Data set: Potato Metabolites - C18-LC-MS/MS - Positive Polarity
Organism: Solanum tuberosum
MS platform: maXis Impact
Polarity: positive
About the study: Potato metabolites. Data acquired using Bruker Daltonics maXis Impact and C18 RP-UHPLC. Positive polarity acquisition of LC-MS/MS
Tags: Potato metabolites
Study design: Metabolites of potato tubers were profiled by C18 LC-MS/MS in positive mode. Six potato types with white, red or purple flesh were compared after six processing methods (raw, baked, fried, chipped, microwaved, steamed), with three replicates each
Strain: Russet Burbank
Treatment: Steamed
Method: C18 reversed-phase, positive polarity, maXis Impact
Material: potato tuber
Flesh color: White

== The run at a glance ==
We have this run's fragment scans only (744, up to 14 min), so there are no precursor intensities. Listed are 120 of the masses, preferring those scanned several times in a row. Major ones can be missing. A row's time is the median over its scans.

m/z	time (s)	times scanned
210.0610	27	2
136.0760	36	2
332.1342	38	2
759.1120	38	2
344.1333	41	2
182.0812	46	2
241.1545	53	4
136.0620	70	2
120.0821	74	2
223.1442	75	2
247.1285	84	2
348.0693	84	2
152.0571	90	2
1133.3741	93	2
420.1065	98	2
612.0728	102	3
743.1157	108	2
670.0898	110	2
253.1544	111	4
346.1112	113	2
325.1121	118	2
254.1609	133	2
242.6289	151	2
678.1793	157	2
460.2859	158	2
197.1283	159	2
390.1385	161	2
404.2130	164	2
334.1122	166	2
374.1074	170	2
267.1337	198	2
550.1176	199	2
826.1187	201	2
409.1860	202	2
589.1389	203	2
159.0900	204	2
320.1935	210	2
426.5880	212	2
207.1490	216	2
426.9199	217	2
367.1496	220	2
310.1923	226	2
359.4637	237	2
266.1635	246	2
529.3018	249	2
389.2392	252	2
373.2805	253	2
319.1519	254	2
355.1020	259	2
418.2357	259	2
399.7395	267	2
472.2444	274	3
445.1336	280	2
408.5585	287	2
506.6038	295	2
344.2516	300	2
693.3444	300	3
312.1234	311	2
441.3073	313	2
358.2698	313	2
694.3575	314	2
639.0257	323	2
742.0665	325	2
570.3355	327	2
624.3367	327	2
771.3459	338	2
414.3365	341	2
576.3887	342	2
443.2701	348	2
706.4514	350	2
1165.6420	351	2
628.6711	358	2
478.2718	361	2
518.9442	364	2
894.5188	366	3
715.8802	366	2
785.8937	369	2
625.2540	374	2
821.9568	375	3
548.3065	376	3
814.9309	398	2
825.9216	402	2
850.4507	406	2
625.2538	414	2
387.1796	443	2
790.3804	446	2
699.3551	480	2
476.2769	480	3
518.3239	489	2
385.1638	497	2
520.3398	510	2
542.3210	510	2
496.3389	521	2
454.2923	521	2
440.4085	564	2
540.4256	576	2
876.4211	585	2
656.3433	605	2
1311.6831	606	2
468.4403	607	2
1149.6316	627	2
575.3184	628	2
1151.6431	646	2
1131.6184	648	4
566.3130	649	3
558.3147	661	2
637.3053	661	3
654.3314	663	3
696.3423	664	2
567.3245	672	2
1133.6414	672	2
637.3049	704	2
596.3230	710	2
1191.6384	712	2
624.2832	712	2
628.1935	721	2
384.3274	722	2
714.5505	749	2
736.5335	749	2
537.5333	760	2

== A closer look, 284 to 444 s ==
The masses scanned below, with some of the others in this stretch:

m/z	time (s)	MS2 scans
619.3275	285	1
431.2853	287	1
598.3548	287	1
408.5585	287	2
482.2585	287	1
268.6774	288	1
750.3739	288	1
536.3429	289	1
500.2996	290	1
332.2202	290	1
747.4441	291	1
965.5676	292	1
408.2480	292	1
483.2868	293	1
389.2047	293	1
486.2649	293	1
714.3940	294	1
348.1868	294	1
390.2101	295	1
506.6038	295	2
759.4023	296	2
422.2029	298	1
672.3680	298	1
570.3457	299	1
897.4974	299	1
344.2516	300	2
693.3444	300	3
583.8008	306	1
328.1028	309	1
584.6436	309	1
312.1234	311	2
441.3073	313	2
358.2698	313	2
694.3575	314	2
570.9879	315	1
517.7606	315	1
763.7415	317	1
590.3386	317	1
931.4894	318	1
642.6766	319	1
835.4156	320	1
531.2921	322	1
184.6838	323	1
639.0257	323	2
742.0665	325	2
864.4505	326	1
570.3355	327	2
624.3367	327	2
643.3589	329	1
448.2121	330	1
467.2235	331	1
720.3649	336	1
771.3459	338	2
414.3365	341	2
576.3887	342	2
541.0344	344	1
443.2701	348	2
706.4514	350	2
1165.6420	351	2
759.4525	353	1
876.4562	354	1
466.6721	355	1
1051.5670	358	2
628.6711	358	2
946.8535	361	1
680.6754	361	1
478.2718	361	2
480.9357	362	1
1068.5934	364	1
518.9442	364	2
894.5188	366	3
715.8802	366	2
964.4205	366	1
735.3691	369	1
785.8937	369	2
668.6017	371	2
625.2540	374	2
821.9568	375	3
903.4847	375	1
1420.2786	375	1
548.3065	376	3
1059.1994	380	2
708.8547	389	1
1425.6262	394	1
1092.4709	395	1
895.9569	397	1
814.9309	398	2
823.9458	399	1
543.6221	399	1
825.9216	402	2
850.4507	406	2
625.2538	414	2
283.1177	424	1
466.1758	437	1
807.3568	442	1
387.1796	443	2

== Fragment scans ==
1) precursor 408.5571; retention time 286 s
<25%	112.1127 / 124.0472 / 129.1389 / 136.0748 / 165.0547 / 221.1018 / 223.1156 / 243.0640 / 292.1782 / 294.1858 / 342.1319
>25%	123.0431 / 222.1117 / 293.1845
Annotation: Small ions: 129.1389 C7H17N2+, 112.1127 C7H14N+. Formula: undetermined. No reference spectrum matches.

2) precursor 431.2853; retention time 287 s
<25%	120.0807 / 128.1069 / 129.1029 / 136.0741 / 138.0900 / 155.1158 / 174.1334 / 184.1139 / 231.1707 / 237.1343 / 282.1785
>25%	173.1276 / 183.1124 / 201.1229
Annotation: C20H39N4O6+; most likely C20H38N4O6 as [M+H]+. No structure assigned. Estimated probability 0.96.
Peaks: 120.0807 C8H10N+; 128.1069 C7H14NO+; 173.1276 C8H17N2O2+; 183.1124 C9H15N2O2+; 201.1229 C9H17N2O3+; 231.1707 C11H23N2O3+

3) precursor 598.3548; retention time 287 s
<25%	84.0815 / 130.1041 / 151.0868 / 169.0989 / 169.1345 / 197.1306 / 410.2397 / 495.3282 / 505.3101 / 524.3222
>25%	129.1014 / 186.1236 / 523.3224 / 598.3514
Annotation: C27H48N7O8+; most likely C27H47N7O8 as [M+H]+. No structure assigned. Estimated probability 0.88. Likely class: Polypeptides.
Peaks: 84.0815 C5H10N+; 151.0868 C8H11N2O+; 186.1236 C8H16N3O2+; 410.2397 C19H32N5O5+; 495.3282 C24H43N6O5+; 523.3224 C25H43N6O6+ loss of C2H5NO2; 524.3222 C26H44N4O7+•; 598.3514 C27H48N7O8+ (precursor)

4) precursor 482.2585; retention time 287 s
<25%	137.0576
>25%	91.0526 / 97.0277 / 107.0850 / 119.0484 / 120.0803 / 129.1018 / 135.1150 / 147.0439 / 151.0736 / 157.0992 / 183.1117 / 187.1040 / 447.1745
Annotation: Small ions: 120.0803 C8H10N+, 107.0850 C8H11+. Formula: undetermined. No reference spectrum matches.

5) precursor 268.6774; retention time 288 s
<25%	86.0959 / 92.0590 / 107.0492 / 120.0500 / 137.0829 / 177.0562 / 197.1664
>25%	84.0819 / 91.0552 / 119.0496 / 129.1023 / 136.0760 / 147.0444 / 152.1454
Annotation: Formula: undetermined. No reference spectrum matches.

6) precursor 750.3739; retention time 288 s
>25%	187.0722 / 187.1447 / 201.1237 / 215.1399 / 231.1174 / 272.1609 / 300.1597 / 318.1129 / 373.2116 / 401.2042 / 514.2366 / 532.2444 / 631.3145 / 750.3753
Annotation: Candidate ion formulas, none certain: C44H52N3O8+, score 0.10. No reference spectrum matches.

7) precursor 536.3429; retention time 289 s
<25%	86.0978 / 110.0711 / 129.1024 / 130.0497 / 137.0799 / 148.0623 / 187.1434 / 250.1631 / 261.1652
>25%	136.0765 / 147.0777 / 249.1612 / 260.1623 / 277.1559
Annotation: Ion formula probably C27H46N5O6+. This scan alone may not settle the call. Estimated probability 0.71.
Peaks: 110.0711 C5H8N3+; 130.0497 C5H8NO3+; 136.0765 C8H10NO+; 148.0623 C6H6N5+; 187.1434 C9H19N2O2+; 277.1559 C15H21N2O3+

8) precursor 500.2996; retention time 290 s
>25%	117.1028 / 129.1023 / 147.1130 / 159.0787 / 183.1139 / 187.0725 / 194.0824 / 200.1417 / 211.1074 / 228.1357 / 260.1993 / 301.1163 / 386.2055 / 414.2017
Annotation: Small ions: 117.1028 C5H13N2O+. Formula: undetermined. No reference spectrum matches.

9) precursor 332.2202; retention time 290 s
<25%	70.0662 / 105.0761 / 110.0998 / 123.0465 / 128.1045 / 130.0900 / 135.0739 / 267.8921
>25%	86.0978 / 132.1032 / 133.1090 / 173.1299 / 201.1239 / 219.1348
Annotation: Formula: undetermined. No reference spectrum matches.

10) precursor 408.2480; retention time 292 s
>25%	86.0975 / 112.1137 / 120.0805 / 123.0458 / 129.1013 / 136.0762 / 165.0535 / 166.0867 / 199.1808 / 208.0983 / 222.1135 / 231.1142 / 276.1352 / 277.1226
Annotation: Ion formula probably C21H34N3O5+. This scan alone may not settle the call. Estimated probability 0.72.
Peaks: 120.0805 C8H10N+; 136.0762 C8H10NO+; 166.0867 C9H12NO2+; 199.1808 C11H23N2O+; 208.0983 C14H12N2+•; 222.1135 C12H16NO3+

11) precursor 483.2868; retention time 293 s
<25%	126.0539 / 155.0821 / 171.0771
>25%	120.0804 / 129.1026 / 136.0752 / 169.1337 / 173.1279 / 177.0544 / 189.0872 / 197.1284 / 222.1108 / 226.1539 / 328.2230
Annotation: Small ions: 169.1337 C9H17N2O+, 120.0804 C8H10N+. Formula: undetermined. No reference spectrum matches.

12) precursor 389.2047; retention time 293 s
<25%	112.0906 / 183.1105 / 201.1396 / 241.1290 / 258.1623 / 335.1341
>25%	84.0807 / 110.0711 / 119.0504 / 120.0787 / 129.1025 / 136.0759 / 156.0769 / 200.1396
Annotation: Small ions: 136.0759 C8H10NO+, 110.0711 C5H8N3+, 84.0807 C5H10N+. Formula: undetermined. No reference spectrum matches.

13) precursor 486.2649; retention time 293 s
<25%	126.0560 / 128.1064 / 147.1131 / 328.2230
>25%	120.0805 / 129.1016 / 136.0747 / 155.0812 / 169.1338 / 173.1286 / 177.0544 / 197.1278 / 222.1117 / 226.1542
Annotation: Small ions: 169.1338 C9H17N2O+, 120.0805 C8H10N+. Formula: undetermined. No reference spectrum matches.

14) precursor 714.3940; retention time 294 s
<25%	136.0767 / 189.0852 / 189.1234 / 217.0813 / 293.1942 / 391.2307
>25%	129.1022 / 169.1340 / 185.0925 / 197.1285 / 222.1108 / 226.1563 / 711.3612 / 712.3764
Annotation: Small ions: 169.1340 C9H17N2O+. Formula: undetermined. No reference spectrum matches.

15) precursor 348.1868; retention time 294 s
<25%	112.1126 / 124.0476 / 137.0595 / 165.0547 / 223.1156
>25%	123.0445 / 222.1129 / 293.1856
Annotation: Small ions: 123.0445 C7H7O2+, 112.1126 C7H14N+. Formula: undetermined. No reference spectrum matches.

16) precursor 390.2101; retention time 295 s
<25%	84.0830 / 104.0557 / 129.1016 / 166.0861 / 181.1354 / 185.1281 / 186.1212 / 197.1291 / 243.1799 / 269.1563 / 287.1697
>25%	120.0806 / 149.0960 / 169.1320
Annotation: Small ions: 120.0806 C8H10N+. Formula: undetermined. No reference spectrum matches.

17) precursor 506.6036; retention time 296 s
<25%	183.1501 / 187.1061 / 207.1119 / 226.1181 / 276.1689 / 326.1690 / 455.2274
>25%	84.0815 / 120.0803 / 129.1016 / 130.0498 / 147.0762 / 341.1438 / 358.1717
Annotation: Small ions: 147.0762 C5H11N2O3+, 130.0498 C5H8NO3+, 120.0803 C8H10N+, 84.0815 C5H10N+. Formula: undetermined. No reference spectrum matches.

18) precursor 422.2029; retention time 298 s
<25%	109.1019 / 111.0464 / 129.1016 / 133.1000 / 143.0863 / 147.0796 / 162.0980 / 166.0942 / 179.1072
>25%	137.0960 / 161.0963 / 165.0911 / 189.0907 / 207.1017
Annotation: C18H32NO10+; most likely C18H28O10 as [M+NH4]+. No structure assigned. Estimated probability 0.94.
Peaks: 109.1019 C8H13+; 137.0960 C9H13O+; 143.0863 C11H11+; 147.0796 C10H11O+; 161.0963 C11H13O+; 165.0911 C10H13O2+; 179.1072 C11H15O2+; 189.0907 C12H13O2+; 207.1017 C12H15O3+
Structure candidates for C18H28O10 [M+NH4]+, most likely first: CC(=CC=CCC(C)C(O)CC(=O)O)C(=O)OC1OC(CO)C(O)C(O)C1O: 0.06; CC(=CC=CCC(C)C(CC(=O)O)OC1OC(CO)C(O)C(O)C1O)C(=O)O: 0.04; other: 0.90

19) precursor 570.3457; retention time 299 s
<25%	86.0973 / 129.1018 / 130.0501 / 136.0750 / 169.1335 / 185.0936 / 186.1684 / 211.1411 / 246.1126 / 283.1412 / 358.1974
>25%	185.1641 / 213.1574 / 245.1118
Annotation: C27H48N5O8+; most likely C27H47N5O8 as [M+H]+. No structure assigned. Estimated probability 0.91. Likely class: Polypeptides.
Peaks: 86.0973 C5H12N+; 130.0501 C5H8NO3+; 136.0750 C8H10NO+; 169.1335 C9H17N2O+; 185.1641 C10H21N2O+; 211.1411 C6H19N4O4+; 358.1974 C16H28N3O6+

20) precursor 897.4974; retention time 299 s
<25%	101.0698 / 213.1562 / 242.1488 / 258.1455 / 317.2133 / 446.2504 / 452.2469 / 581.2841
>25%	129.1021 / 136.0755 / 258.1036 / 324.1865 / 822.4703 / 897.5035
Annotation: Formula: undetermined. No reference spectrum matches.

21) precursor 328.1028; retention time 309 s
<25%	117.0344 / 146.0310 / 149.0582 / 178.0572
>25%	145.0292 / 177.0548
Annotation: Level 2: feruloyl malate | C14H14O8 | [M+NH4]+ | O=C(O)C(CC(=O)O)OC(=O)C=Cc1ccc(O)c(OC)c1. Compound class: Phenylpropanoids and polyketides > Cinnamic acids and derivatives.
Peaks: 117.0344 C8H5O+; 145.0292 C9H5O2+; 177.0548 C10H9O3+ feruloyl acylium

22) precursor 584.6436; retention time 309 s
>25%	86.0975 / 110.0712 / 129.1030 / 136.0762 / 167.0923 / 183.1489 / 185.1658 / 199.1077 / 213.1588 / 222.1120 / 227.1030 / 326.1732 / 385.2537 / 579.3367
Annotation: Small ions: 136.0762 C8H10NO+. Formula: undetermined. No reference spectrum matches.

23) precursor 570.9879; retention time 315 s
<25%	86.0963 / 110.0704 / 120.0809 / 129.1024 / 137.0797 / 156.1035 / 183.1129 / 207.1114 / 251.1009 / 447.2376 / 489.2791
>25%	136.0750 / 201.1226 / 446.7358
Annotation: Small ions: 120.0809 C8H10N+, 110.0704 C5H8N3+, 86.0963 C5H12N+. Formula: undetermined. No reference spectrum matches.

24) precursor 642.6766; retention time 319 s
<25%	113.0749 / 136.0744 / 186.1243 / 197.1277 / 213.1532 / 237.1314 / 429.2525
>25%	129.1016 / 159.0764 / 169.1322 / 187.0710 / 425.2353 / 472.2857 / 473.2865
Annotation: Small ions: 159.0764 C6H11N2O3+. Formula: undetermined. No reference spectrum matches.

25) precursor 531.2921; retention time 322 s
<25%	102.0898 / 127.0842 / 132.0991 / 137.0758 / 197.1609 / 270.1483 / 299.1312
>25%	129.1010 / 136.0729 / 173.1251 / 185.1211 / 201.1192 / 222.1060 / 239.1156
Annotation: Formula: undetermined. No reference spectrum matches.

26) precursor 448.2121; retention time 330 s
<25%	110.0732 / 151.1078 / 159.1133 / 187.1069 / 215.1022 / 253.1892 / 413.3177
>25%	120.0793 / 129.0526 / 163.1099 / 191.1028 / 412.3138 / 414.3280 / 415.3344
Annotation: Small ions: 151.1078 C5H15N2O3+. Formula: undetermined. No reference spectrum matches.

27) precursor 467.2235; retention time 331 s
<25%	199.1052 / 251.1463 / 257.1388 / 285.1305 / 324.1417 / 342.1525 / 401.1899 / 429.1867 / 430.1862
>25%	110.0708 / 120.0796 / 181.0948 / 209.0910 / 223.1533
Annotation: Small ions: 110.0708 C5H8N3+. Formula: undetermined. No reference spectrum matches.

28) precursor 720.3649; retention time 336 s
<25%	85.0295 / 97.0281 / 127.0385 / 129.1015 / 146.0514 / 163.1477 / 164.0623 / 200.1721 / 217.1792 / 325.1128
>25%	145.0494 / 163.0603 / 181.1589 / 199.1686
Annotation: C30H58NO18+; most likely C30H54O18 as [M+NH4]+. No structure assigned. Estimated probability 0.97.
Peaks: 97.0281 C5H5O2+; 127.0385 C6H7O3+; 145.0494 C6H9O4+; 163.0603 C6H11O5+; 163.1477 C12H19+; 181.1589 C12H21O+; 199.1686 C12H23O2+; 217.1792 C12H25O3+; 325.1128 C12H21O10+

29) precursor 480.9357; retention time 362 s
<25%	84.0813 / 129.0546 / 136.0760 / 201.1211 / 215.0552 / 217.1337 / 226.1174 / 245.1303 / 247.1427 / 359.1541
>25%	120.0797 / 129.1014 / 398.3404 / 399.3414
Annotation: Small ions: 136.0760 C8H10NO+, 84.0813 C5H10N+. Formula: undetermined. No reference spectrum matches.

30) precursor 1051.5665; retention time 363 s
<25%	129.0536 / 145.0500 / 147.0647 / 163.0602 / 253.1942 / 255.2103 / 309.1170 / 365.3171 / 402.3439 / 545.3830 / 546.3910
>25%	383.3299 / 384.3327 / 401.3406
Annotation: Composition C51H87O22+; not identified further. Estimated probability 0.99. Likely class: Steroids and steroid derivatives.
Peaks: 129.0536 C6H9O3+; 145.0500 C6H9O4+; 147.0647 C6H11O4+; 163.0602 C6H11O5+; 253.1942 C19H25+; 255.2103 C19H27+; 309.1170 C12H21O9+; 383.3299 C27H43O+; 401.3406 C27H45O2+

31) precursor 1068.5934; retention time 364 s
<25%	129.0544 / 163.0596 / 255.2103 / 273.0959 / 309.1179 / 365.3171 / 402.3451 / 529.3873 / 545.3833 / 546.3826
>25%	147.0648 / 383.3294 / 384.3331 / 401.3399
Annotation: C51H90NO22+; most likely C51H86O22 as [M+NH4]+. No structure assigned. Estimated probability 0.97. Likely class: Steroids and steroid derivatives.
Peaks: 129.0544 C6H9O3+; 147.0648 C6H11O4+; 163.0596 C6H11O5+; 255.2103 C19H27+; 273.0959 C12H17O7+; 309.1179 C12H21O9+; 383.3294 C27H43O+; 401.3399 C27H45O2+

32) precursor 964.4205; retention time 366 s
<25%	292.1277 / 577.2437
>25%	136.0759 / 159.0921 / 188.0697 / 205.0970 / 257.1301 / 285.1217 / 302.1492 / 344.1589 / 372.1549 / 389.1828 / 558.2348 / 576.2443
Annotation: Small ions: 136.0759 C8H10NO+. Formula: undetermined. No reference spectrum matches.

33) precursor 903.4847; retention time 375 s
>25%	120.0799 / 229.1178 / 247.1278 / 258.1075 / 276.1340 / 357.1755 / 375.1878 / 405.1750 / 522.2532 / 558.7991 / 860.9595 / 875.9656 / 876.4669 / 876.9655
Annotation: Small ions: 120.0799 C8H10N+. Formula: undetermined. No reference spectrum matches.

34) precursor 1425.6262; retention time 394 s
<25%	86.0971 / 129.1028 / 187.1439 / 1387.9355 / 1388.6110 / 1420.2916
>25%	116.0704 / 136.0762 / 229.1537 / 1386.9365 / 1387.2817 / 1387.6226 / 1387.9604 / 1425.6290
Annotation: Small ions: 136.0762 C8H10NO+, 116.0704 C5H10NO2+, 86.0971 C5H12N+. Formula: undetermined. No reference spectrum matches.

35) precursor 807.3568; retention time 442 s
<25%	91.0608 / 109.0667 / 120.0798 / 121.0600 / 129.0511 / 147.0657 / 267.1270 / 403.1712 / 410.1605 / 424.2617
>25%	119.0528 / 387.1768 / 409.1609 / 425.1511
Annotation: Small ions: 120.0798 C8H10N+. Formula: undetermined. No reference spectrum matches.

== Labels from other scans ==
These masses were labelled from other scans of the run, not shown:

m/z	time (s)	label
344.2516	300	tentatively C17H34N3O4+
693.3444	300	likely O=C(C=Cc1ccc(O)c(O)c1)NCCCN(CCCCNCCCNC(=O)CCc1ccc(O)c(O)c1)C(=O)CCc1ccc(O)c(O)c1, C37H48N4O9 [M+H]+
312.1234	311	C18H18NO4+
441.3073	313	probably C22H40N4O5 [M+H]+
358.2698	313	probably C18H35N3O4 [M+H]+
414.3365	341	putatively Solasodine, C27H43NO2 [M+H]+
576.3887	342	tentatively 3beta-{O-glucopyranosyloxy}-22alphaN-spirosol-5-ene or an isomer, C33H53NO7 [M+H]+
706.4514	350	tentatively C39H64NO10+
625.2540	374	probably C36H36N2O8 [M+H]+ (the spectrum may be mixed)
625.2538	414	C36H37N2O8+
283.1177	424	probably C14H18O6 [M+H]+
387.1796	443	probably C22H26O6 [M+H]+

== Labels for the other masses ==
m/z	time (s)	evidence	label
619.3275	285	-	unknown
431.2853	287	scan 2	probably C20H38N4O6 [M+H]+
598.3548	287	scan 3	probably C27H47N7O8 [M+H]+
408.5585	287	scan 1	unknown
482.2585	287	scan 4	unknown
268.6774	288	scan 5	unknown
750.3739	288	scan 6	unknown
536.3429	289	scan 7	tentatively C27H46N5O6+
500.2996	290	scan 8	unknown
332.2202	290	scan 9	unknown
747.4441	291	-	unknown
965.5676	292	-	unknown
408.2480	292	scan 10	tentatively C21H34N3O5+
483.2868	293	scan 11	unknown
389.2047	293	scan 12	unknown
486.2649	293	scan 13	unknown
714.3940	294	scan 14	unknown
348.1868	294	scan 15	unknown
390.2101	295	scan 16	unknown
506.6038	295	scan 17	unknown
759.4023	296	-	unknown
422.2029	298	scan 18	probably C18H28O10 [M+NH4]+
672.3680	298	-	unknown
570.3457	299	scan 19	probably C27H47N5O8 [M+H]+
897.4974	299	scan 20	unknown
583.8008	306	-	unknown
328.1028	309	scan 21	putatively feruloyl malate, C14H14O8 [M+NH4]+
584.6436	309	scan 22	unknown
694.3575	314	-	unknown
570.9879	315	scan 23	unknown
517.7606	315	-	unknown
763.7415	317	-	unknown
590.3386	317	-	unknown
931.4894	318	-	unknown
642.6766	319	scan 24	unknown
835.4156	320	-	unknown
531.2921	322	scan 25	unknown
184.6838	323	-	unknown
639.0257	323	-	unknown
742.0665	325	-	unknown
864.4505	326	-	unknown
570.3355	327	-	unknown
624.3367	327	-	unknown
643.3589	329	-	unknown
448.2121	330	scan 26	unknown
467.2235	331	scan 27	unknown
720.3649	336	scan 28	probably C30H54O18 [M+NH4]+
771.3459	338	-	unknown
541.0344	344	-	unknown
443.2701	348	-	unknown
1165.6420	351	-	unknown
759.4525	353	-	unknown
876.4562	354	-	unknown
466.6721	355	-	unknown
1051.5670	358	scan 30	C51H87O22+
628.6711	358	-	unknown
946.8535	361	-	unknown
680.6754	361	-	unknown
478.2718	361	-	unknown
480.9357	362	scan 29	unknown
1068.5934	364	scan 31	probably C51H86O22 [M+NH4]+
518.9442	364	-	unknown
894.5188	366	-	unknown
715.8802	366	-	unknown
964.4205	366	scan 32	unknown
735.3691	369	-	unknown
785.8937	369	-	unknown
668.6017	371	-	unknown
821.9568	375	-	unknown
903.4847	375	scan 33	unknown
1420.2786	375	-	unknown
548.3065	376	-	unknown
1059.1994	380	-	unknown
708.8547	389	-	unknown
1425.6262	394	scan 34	unknown
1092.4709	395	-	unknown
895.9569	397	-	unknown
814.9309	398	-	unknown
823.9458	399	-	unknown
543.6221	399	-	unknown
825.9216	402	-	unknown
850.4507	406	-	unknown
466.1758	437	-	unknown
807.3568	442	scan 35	unknown